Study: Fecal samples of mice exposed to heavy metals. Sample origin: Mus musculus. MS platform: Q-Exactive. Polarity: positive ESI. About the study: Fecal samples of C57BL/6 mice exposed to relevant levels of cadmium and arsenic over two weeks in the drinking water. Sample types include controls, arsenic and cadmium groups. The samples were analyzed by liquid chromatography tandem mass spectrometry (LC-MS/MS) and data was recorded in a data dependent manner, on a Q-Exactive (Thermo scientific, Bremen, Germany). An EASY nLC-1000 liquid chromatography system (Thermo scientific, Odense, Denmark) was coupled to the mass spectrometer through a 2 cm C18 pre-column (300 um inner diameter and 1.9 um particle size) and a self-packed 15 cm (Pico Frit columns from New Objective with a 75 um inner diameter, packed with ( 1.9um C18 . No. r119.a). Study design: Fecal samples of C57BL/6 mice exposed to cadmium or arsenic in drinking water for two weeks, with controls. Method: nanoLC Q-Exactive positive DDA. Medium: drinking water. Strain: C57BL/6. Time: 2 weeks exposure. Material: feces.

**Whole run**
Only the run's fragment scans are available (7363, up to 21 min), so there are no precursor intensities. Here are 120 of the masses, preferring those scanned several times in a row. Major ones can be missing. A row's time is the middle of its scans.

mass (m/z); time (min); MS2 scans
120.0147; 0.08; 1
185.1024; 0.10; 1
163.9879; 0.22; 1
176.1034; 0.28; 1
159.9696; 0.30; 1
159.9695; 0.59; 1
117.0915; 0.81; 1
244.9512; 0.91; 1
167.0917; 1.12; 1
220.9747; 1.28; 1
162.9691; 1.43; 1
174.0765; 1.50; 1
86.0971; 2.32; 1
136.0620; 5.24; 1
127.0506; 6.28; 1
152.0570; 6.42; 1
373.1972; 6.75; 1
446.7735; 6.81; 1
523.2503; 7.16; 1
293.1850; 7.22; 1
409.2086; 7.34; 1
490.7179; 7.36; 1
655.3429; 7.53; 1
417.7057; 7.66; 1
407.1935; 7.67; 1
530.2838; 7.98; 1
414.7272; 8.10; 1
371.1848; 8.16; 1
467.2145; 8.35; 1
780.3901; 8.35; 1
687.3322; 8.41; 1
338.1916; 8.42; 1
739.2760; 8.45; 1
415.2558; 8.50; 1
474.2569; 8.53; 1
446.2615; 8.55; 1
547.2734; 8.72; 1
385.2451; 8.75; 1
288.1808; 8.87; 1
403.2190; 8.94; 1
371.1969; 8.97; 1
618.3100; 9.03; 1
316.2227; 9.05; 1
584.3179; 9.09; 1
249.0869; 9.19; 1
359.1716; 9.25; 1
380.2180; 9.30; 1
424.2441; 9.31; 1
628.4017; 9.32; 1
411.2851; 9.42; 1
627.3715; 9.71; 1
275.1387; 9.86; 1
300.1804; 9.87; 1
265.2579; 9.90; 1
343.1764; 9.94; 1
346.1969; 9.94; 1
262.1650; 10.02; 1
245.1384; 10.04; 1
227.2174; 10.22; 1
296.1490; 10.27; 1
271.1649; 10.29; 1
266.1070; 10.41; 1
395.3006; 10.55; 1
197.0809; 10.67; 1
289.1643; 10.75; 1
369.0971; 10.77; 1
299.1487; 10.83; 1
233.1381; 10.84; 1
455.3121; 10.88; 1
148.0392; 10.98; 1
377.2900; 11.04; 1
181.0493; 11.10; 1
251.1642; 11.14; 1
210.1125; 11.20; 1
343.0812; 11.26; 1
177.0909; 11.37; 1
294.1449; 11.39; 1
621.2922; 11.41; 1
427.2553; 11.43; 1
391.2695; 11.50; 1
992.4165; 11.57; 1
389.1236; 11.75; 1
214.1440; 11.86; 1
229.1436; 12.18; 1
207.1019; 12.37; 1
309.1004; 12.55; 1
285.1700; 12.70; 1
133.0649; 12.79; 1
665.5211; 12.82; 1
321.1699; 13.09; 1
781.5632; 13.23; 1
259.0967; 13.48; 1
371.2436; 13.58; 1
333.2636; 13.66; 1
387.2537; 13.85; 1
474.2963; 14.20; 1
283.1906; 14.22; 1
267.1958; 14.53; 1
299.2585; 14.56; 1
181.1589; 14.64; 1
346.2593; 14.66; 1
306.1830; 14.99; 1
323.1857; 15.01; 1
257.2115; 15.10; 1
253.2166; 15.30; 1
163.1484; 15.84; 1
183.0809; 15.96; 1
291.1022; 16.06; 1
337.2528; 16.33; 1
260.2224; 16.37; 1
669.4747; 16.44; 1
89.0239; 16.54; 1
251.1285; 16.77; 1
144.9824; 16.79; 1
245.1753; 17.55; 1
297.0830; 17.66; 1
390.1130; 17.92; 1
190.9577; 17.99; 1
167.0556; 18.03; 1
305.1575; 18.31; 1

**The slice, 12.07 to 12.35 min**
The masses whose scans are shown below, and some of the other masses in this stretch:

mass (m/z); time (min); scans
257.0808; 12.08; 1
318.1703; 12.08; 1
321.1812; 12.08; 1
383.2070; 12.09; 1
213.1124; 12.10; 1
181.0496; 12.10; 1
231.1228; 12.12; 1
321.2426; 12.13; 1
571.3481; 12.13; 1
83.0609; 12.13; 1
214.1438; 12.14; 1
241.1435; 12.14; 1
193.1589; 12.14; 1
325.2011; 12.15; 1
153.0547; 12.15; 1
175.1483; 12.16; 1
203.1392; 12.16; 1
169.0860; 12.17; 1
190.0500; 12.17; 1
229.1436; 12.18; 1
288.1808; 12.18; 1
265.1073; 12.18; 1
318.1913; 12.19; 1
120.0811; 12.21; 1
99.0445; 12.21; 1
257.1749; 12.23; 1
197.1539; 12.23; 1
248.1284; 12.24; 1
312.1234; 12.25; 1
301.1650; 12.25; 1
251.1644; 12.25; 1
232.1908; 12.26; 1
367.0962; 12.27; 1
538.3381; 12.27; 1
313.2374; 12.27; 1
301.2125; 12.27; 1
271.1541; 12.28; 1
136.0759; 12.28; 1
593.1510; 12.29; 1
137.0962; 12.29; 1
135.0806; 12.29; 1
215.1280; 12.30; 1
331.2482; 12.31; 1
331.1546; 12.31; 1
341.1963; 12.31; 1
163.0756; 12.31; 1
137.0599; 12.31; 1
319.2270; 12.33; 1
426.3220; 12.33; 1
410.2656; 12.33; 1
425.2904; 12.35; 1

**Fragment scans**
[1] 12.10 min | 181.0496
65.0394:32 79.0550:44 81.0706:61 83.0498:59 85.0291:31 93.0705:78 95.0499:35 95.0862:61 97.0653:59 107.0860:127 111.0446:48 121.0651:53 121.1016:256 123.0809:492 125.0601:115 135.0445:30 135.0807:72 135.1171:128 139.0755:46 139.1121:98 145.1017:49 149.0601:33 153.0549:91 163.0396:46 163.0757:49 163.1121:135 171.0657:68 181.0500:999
Composition C9H9O4+; not identified further.

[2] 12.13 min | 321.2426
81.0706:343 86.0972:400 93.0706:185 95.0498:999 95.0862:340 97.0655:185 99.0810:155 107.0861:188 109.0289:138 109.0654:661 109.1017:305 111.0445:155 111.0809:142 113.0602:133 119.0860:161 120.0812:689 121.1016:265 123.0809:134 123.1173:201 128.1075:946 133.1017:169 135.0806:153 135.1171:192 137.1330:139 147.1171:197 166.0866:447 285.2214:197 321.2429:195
Neutral losses: 2 H2O to 285.2214. Small ions: 147.1171 C11H15+, 137.1330 C10H17+, 135.1171 C10H15+, 133.1017 C10H13+, 128.1075 C7H14NO+, 123.1173 C9H15+, 123.0809 C8H11O+, 121.1016 C9H13+, 120.0812 C8H10N+, 119.0860 C9H11+, 113.0602 C6H9O2+, 111.0809 C7H11O+, 111.0445 C6H7O2+, 109.1017 C8H13+, 109.0654 C7H9O+, 109.0289 C6H5O2+, 107.0861 C8H11+, 99.0810 C6H11O+, 97.0655 C6H9O+, 95.0862 C7H11+, 95.0498 C6H7O+, 93.0706 C7H9+, 86.0972 C5H12N+, 81.0706 C6H9+. No confident formula. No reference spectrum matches.

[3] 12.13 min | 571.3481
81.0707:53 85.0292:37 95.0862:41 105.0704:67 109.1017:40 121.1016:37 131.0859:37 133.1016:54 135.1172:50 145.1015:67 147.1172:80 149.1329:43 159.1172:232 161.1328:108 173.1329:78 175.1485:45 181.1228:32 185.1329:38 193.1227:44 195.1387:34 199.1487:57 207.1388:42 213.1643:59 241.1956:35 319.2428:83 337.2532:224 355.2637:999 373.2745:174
Ion C30H51O10+, likely [M+H]+ of C30H50O10; structure open. Much of the strong signal is not assigned to this ion.

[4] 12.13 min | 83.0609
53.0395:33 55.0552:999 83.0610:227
Ion C4H7N2+, likely [M+H]+ of C4H6N2; structure open.

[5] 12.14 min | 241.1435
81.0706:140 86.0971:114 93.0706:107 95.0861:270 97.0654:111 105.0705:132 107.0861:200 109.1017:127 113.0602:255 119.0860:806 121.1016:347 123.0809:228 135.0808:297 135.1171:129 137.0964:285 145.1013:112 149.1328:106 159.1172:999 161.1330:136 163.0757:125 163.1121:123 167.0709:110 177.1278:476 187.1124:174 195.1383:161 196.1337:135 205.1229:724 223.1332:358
Neutral losses: H2O to 223.1332, 2 H2O to 205.1229, CH2O2 + H2O to 177.1278, C6H10O4 to 95.0861. Small ions: 161.1330 C12H17+, 149.1328 C11H17+, 135.1171 C10H15+, 123.0809 C8H11O+, 121.1016 C9H13+, 119.0860 C9H11+, 113.0602 C6H9O2+, 109.1017 C8H13+, 107.0861 C8H11+, 105.0705 C8H9+, 97.0654 C6H9O+, 95.0861 C7H11+, 93.0706 C7H9+, 86.0971 C5H12N+, 81.0706 C6H9+. No confident formula. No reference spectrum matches.

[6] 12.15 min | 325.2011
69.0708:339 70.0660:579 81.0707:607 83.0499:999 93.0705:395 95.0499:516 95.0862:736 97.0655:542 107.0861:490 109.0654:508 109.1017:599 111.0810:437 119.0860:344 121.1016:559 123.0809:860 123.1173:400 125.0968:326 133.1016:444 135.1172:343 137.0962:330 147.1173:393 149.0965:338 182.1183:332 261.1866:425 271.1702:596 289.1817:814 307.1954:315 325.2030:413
Neutral losses: 2 H2O to 289.1817, 3 H2O to 271.1702, CH2O2 + H2O to 261.1866. Small ions: 147.1173 C11H15+, 135.1172 C10H15+, 133.1016 C10H13+, 125.0968 C8H13O+, 123.1173 C9H15+, 123.0809 C8H11O+, 121.1016 C9H13+, 119.0860 C9H11+, 111.0810 C7H11O+, 109.1017 C8H13+, 109.0654 C7H9O+, 107.0861 C8H11+, 97.0655 C6H9O+, 95.0862 C7H11+, 95.0499 C6H7O+, 93.0705 C7H9+, 83.0499 C5H7O+, 81.0707 C6H9+, 70.0660 C4H8N+, 69.0708 C5H9+. No confident formula. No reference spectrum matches.

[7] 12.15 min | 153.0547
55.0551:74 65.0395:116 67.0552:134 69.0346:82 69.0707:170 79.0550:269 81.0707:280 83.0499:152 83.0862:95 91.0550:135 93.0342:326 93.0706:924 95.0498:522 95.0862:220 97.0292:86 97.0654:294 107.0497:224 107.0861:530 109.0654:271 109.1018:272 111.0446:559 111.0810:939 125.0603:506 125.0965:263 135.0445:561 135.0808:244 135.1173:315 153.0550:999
Composition C8H9O3+; not identified further. Confidence 1.00.
Assigned peaks: 153.0550 = C8H9O3+ (precursor) | 135.0445 = C8H7O2+ (H2O lost) | 125.0603 = C7H9O2+ (CO lost) | 111.0446 = C6H7O2+ (C2H2O lost) | 109.0654 = C7H9O+ (CO2 lost) | 107.0497 = C7H7O+ (CH2O2 lost) | 97.0654 = C6H9O+ (C2O2 lost) | 97.0292 = C5H5O2+ (C3H4O lost) | 95.0498 = C6H7O+ (C2H2O2 lost) | 93.0342 = C6H5O+ (C2H4O2 lost) | 91.0550 = C7H7+ (CH2O3 lost) | 83.0499 = C5H7O+ (C3H2O2 lost) | 81.0707 = C6H9+ (C2O3 lost) | 79.0550 = C6H7+ (C2H2O3 lost) | 69.0707 = C5H9+ (C3O3 lost) | 69.0346 = C4H5O+ (C4H4O2 lost) | 67.0552 = C5H7+ (C3H2O3 lost) | 65.0395 = C5H5+ (C3H4O3 lost) | 55.0551 = C4H7+ (C4H2O3 lost)

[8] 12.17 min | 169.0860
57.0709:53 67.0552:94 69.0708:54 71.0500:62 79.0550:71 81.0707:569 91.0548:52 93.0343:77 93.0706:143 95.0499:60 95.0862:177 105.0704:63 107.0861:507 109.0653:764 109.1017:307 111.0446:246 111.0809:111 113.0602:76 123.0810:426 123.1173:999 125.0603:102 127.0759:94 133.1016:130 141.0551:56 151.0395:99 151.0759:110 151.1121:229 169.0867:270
Composition C9H13O3+; not identified further. Possibly formed in the source. Confidence 0.99.
Assigned peaks: 169.0867 = C9H13O3+ (precursor) | 151.0759 = C9H11O2+ (H2O lost) | 141.0551 = C7H9O3+ (C2H4 lost) | 127.0759 = C7H11O2+ (C2H2O lost) | 125.0603 = C7H9O2+ (C2H4O lost) | 123.0810 = C8H11O+ (CH2O2 lost) | 113.0602 = C6H9O2+ (C3H4O lost) | 111.0809 = C7H11O+ (C2H2O2 lost) | 111.0446 = C6H7O2+ (C3H6O lost) | 109.0653 = C7H9O+ (C2H4O2 lost) | 107.0861 = C8H11+ (CH2O3 lost) | 105.0704 = C8H9+ (CH2O2 + H2O lost) | 95.0862 = C7H11+ (C2H2O3 lost) | 95.0499 = C6H7O+ (C3H6O2 lost) | 93.0706 = C7H9+ (C2H4O3 lost) | 93.0343 = C6H5O+ (C3H8O2 lost) | 91.0548 = C7H7+ (C2H6O3 lost) | 81.0707 = C6H9+ (C3H4O3 lost) | 79.0550 = C6H7+ (C3H6O3 lost) | 71.0500 = C4H7O+ (C5H6O2 lost) | 69.0708 = C5H9+ | 67.0552 = C5H7+ | 57.0709 = C4H9+

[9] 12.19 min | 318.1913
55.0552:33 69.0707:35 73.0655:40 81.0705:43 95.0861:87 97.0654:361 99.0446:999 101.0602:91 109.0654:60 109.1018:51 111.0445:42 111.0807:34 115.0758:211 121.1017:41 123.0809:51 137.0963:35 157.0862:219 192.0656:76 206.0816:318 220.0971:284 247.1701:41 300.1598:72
Composition C15H28NO6+; not identified further. This scan alone may not settle the call. Confidence 0.94.
Assigned peaks: 220.0971 = C12H14NO3+ | 157.0862 = C8H13O3+ | 123.0809 = C8H11O+ | 121.1017 = C9H13+ | 115.0758 = C6H11O2+ | 111.0445 = C6H7O2+ | 109.1018 = C8H13+ | 109.0654 = C7H9O+ | 101.0602 = C5H9O2+ | 99.0446 = C5H7O2+ | 97.0654 = C6H9O+ | 95.0861 = C7H11+ | 81.0705 = C6H9+ | 73.0655 = C4H9O+

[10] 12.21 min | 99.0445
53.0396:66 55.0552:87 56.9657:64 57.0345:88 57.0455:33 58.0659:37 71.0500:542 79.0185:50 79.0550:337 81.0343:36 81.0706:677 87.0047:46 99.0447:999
Ion formula probably C5H7O2+.

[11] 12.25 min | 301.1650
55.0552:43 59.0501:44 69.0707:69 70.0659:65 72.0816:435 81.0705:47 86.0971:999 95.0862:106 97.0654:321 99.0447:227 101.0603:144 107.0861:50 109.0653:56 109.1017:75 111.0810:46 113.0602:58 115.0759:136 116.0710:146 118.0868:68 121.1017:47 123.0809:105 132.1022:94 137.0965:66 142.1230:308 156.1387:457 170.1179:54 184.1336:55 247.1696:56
Small ions: 123.0809 C8H11O+, 118.0868 C5H12NO2+, 116.0710 C5H10NO2+, 115.0759 C6H11O2+, 113.0602 C6H9O2+, 109.1017 C8H13+, 109.0653 C7H9O+, 107.0861 C8H11+, 101.0603 C5H9O2+, 99.0447 C5H7O2+, 97.0654 C6H9O+, 95.0862 C7H11+, 86.0971 C5H12N+, 72.0816 C4H10N+, 70.0659 C4H8N+, 69.0707 C5H9+. Candidate ion formulas, none certain: C16H21N4O2+ 0.09. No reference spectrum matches.

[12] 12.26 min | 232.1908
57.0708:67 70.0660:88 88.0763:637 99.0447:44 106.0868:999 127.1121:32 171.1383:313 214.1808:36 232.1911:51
Likely N,N-bis(2-hydroxyethyl)octanamide, CCCCCCCC(=O)N(CCO)CCO (C12H25NO3, [M+H]+). Confidence 0.78. Likely class: Fatty Acyls.
Assigned peaks: 232.1911 = C12H26NO3+ (precursor) | 171.1383 = C10H19O2+ (C2H7NO lost) | 106.0868 = C4H12NO2+ (piece *N(CCO)CCO) | 99.0447 = C5H7O2+ | 88.0763 = C4H10NO+ | 70.0660 = C4H8N+ | 57.0708 = C4H9+ (piece *CCCC)
Possible structures for C12H25NO3 [M+H]+ (probability): N,N-bis(2-hydroxyethyl)octanamide, CCCCCCCC(=O)N(CCO)CCO: 78% | not listed: 22%

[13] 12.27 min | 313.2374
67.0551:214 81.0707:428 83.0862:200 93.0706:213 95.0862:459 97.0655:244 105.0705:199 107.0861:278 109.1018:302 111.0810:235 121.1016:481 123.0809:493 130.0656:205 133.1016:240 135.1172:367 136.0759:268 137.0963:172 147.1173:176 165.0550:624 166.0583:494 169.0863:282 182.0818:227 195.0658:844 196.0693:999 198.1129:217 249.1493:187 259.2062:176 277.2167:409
Ion C18H33O4+, likely [M+H]+ of C18H32O4; structure open. Confidence 0.77.
Assigned peaks: 277.2167 = C18H29O2+ (2 H2O lost) | 259.2062 = C18H27O+ (3 H2O lost) | 169.0863 = C9H13O3+ | 147.1173 = C11H15+ | 137.0963 = C9H13O+ | 135.1172 = C10H15+ | 133.1016 = C10H13+ | 123.0809 = C8H11O+ | 121.1016 = C9H13+ | 111.0810 = C7H11O+ | 109.1018 = C8H13+ | 107.0861 = C8H11+ | 105.0705 = C8H9+ | 97.0655 = C6H9O+ | 95.0862 = C7H11+ | 93.0706 = C7H9+ | 83.0862 = C6H11+ | 81.0707 = C6H9+ | 67.0551 = C5H7+

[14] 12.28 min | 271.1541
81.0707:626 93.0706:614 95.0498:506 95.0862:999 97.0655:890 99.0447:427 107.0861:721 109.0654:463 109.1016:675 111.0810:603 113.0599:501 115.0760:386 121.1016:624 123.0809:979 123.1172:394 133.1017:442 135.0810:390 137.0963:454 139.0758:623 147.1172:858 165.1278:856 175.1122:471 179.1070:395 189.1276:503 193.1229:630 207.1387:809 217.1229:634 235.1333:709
Ion C14H23O5+, likely [M+H]+ of C14H22O5; structure open. Confidence 0.87.
Assigned peaks: 235.1333 = C14H19O3+ (2 H2O lost) | 217.1229 = C14H17O2+ (3 H2O lost) | 207.1387 = C13H19O2+ (CH2O2 + H2O lost) | 193.1229 = C12H17O2+ (C2H6O3 lost) | 189.1276 = C13H17O+ | 179.1070 = C11H15O2+ (C3H8O3 lost) | 175.1122 = C12H15O+ | 165.1278 = C11H17O+ | 147.1172 = C11H15+ | 139.0758 = C8H11O2+ | 137.0963 = C9H13O+ | 135.0810 = C9H11O+ | 133.1017 = C10H13+ | 123.1172 = C9H15+ | 123.0809 = C8H11O+ | 121.1016 = C9H13+ | 115.0760 = C6H11O2+ | 113.0599 = C6H9O2+ | 111.0810 = C7H11O+ | 109.1016 = C8H13+ | 109.0654 = C7H9O+ | 107.0861 = C8H11+ | 99.0447 = C5H7O2+ | 97.0655 = C6H9O+ | 95.0862 = C7H11+ | 95.0498 = C6H7O+ | 93.0706 = C7H9+ | 81.0707 = C6H9+

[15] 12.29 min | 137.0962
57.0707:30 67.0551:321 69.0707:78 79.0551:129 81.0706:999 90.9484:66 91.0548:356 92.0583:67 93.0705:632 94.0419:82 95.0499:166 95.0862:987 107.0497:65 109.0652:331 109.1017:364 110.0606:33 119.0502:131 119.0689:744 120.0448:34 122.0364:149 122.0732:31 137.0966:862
Ion C9H13O+, likely [M+H]+ of C9H12O; structure open. Confidence 0.77.
Assigned peaks: 137.0966 = C9H13O+ (precursor) | 109.1017 = C8H13+ (CO lost) | 109.0652 = C7H9O+ (C2H4 lost) | 107.0497 = C7H7O+ (C2H6 lost) | 95.0862 = C7H11+ (C2H2O lost) | 95.0499 = C6H7O+ (C3H6 lost) | 93.0705 = C7H9+ (C2H4O lost) | 91.0548 = C7H7+ (C2H6O lost) | 81.0706 = C6H9+ (C3H4O lost) | 79.0551 = C6H7+ (C3H6O lost) | 69.0707 = C5H9+ (C4H4O lost) | 67.0551 = C5H7+ (C4H6O lost)
Possible structures for C9H12O [M+H]+ (probability): 1-Phenyl-1-propanol, CCC(O)c1ccccc1: 6% | 4-ethylbenzyl alcohol, CCc1ccc(CO)cc1: 4% | Cc1ccc(C(C)O)cc1: 3% | not listed: 87%

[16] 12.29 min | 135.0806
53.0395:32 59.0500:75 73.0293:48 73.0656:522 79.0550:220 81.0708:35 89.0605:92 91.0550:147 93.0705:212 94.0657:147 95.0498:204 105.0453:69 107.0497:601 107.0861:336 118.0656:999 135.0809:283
Composition C9H11O+; not identified further. Confidence 1.00.
Assigned peaks: 135.0809 = C9H11O+ (precursor) | 107.0861 = C8H11+ (CO lost) | 107.0497 = C7H7O+ (C2H4 lost) | 95.0498 = C6H7O+ (C3H4 lost) | 93.0705 = C7H9+ (C2H2O lost) | 91.0550 = C7H7+ (C2H4O lost) | 79.0550 = C6H7+ (C3H4O lost) | 59.0500 = C3H7O+ (C6H4 lost)

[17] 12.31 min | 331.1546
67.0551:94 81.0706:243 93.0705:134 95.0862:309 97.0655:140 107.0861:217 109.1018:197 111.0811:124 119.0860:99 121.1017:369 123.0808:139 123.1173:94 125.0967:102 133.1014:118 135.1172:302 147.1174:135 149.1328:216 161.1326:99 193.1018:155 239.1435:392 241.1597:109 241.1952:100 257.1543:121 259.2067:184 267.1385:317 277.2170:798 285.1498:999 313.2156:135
Ion C19H23O5+, likely [M+H]+ of C19H22O5; structure open. Confidence 0.82.
Assigned peaks: 285.1498 = C18H21O3+ (CH2O2 lost) | 267.1385 = C18H19O2+ (CH2O2 + H2O lost) | 257.1543 = C17H21O2+ (C2H2O3 lost) | 241.1597 = C17H21O+ (C2H2O4 lost) | 239.1435 = C17H19O+ (C2H4O4 lost) | 193.1018 = C15H13+ | 161.1326 = C12H17+ | 149.1328 = C11H17+ | 147.1174 = C11H15+ | 135.1172 = C10H15+ | 133.1014 = C10H13+ | 125.0967 = C8H13O+ | 123.1173 = C9H15+ | 123.0808 = C8H11O+ | 121.1017 = C9H13+ | 119.0860 = C9H11+ | 111.0811 = C7H11O+ | 109.1018 = C8H13+ | 107.0861 = C8H11+ | 97.0655 = C6H9O+ | 95.0862 = C7H11+ | 93.0705 = C7H9+ | 81.0706 = C6H9+ | 67.0551 = C5H7+

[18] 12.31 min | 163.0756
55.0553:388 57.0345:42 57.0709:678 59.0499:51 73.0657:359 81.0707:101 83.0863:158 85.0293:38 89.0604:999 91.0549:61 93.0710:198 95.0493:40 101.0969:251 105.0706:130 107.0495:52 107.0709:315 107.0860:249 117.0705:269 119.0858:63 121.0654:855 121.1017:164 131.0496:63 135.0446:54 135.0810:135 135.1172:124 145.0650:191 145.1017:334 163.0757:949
Composition C10H11O2+; not identified further.

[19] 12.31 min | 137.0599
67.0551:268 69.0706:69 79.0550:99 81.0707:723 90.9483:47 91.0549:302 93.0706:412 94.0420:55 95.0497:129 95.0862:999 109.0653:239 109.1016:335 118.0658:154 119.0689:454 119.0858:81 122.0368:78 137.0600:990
Ion C8H9O2+, likely [M+H]+ of C8H8O2; structure open. Confidence 0.80.
Assigned peaks: 137.0600 = C8H9O2+ (precursor) | 109.0653 = C7H9O+ (CO lost) | 95.0497 = C6H7O+ (C2H2O lost) | 93.0706 = C7H9+ (CO2 lost) | 91.0549 = C7H7+ (CH2O2 lost) | 81.0707 = C6H9+ (C2O2 lost) | 79.0550 = C6H7+ (C2H2O2 lost) | 67.0551 = C5H7+ (C3H2O2 lost)

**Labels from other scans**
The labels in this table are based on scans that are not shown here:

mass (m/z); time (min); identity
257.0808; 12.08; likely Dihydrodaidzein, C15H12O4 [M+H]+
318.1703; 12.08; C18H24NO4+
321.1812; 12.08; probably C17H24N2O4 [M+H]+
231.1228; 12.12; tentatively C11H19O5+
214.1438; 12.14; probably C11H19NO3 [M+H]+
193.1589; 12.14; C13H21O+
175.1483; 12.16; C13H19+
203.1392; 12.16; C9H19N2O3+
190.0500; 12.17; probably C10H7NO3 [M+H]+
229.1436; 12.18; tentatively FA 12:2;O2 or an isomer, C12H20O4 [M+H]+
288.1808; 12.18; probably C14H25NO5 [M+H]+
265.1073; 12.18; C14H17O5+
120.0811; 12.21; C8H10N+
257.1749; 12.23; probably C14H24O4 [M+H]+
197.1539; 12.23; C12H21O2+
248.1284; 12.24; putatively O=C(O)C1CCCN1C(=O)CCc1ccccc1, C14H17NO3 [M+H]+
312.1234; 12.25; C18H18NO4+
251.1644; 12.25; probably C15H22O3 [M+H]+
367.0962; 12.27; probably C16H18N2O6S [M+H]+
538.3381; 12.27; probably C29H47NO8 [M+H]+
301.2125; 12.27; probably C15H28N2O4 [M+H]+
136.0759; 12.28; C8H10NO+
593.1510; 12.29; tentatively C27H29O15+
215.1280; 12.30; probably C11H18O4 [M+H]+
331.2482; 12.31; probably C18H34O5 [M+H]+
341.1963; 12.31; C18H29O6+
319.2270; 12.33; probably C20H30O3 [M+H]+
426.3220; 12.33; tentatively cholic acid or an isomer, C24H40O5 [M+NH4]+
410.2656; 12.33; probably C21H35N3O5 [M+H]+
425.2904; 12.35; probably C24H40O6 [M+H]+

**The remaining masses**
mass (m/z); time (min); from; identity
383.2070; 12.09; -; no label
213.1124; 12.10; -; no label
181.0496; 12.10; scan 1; probably C9H9O4+
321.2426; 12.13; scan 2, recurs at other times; no label (perhaps background, or a peak's tail)
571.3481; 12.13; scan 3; probably C30H50O10 [M+H]+ (the spectrum may be mixed)
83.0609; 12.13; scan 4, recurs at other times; probably C4H6N2 [M+H]+ (perhaps background, or a peak's tail)
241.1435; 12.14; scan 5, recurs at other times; no label (perhaps background, or a peak's tail)
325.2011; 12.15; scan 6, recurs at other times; no label (perhaps background, or a peak's tail)
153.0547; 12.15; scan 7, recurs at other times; C8H9O3+ (perhaps background, or a peak's tail)
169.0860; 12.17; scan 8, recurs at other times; C9H13O3+ (perhaps background, or a peak's tail)
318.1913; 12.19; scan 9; probably C15H28NO6+
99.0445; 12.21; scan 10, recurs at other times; tentatively C5H7O2+ (perhaps background, or a peak's tail)
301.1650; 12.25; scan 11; no label
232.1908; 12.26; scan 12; likely N,N-bis(2-hydroxyethyl)octanamide, C12H25NO3 [M+H]+, usually a lab contaminant
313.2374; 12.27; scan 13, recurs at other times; probably C18H32O4 [M+H]+ (perhaps background, or a peak's tail)
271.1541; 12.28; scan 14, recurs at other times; probably C14H22O5 [M+H]+ (perhaps background, or a peak's tail)
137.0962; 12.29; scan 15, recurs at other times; probably C9H12O [M+H]+ (perhaps background, or a peak's tail)
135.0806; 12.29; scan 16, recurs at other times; C9H11O+ (perhaps background, or a peak's tail)
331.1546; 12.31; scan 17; probably C19H22O5 [M+H]+
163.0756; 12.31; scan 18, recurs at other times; probably C10H11O2+ (perhaps background, or a peak's tail)
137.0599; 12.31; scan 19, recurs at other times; probably C8H8O2 [M+H]+ (perhaps background, or a peak's tail)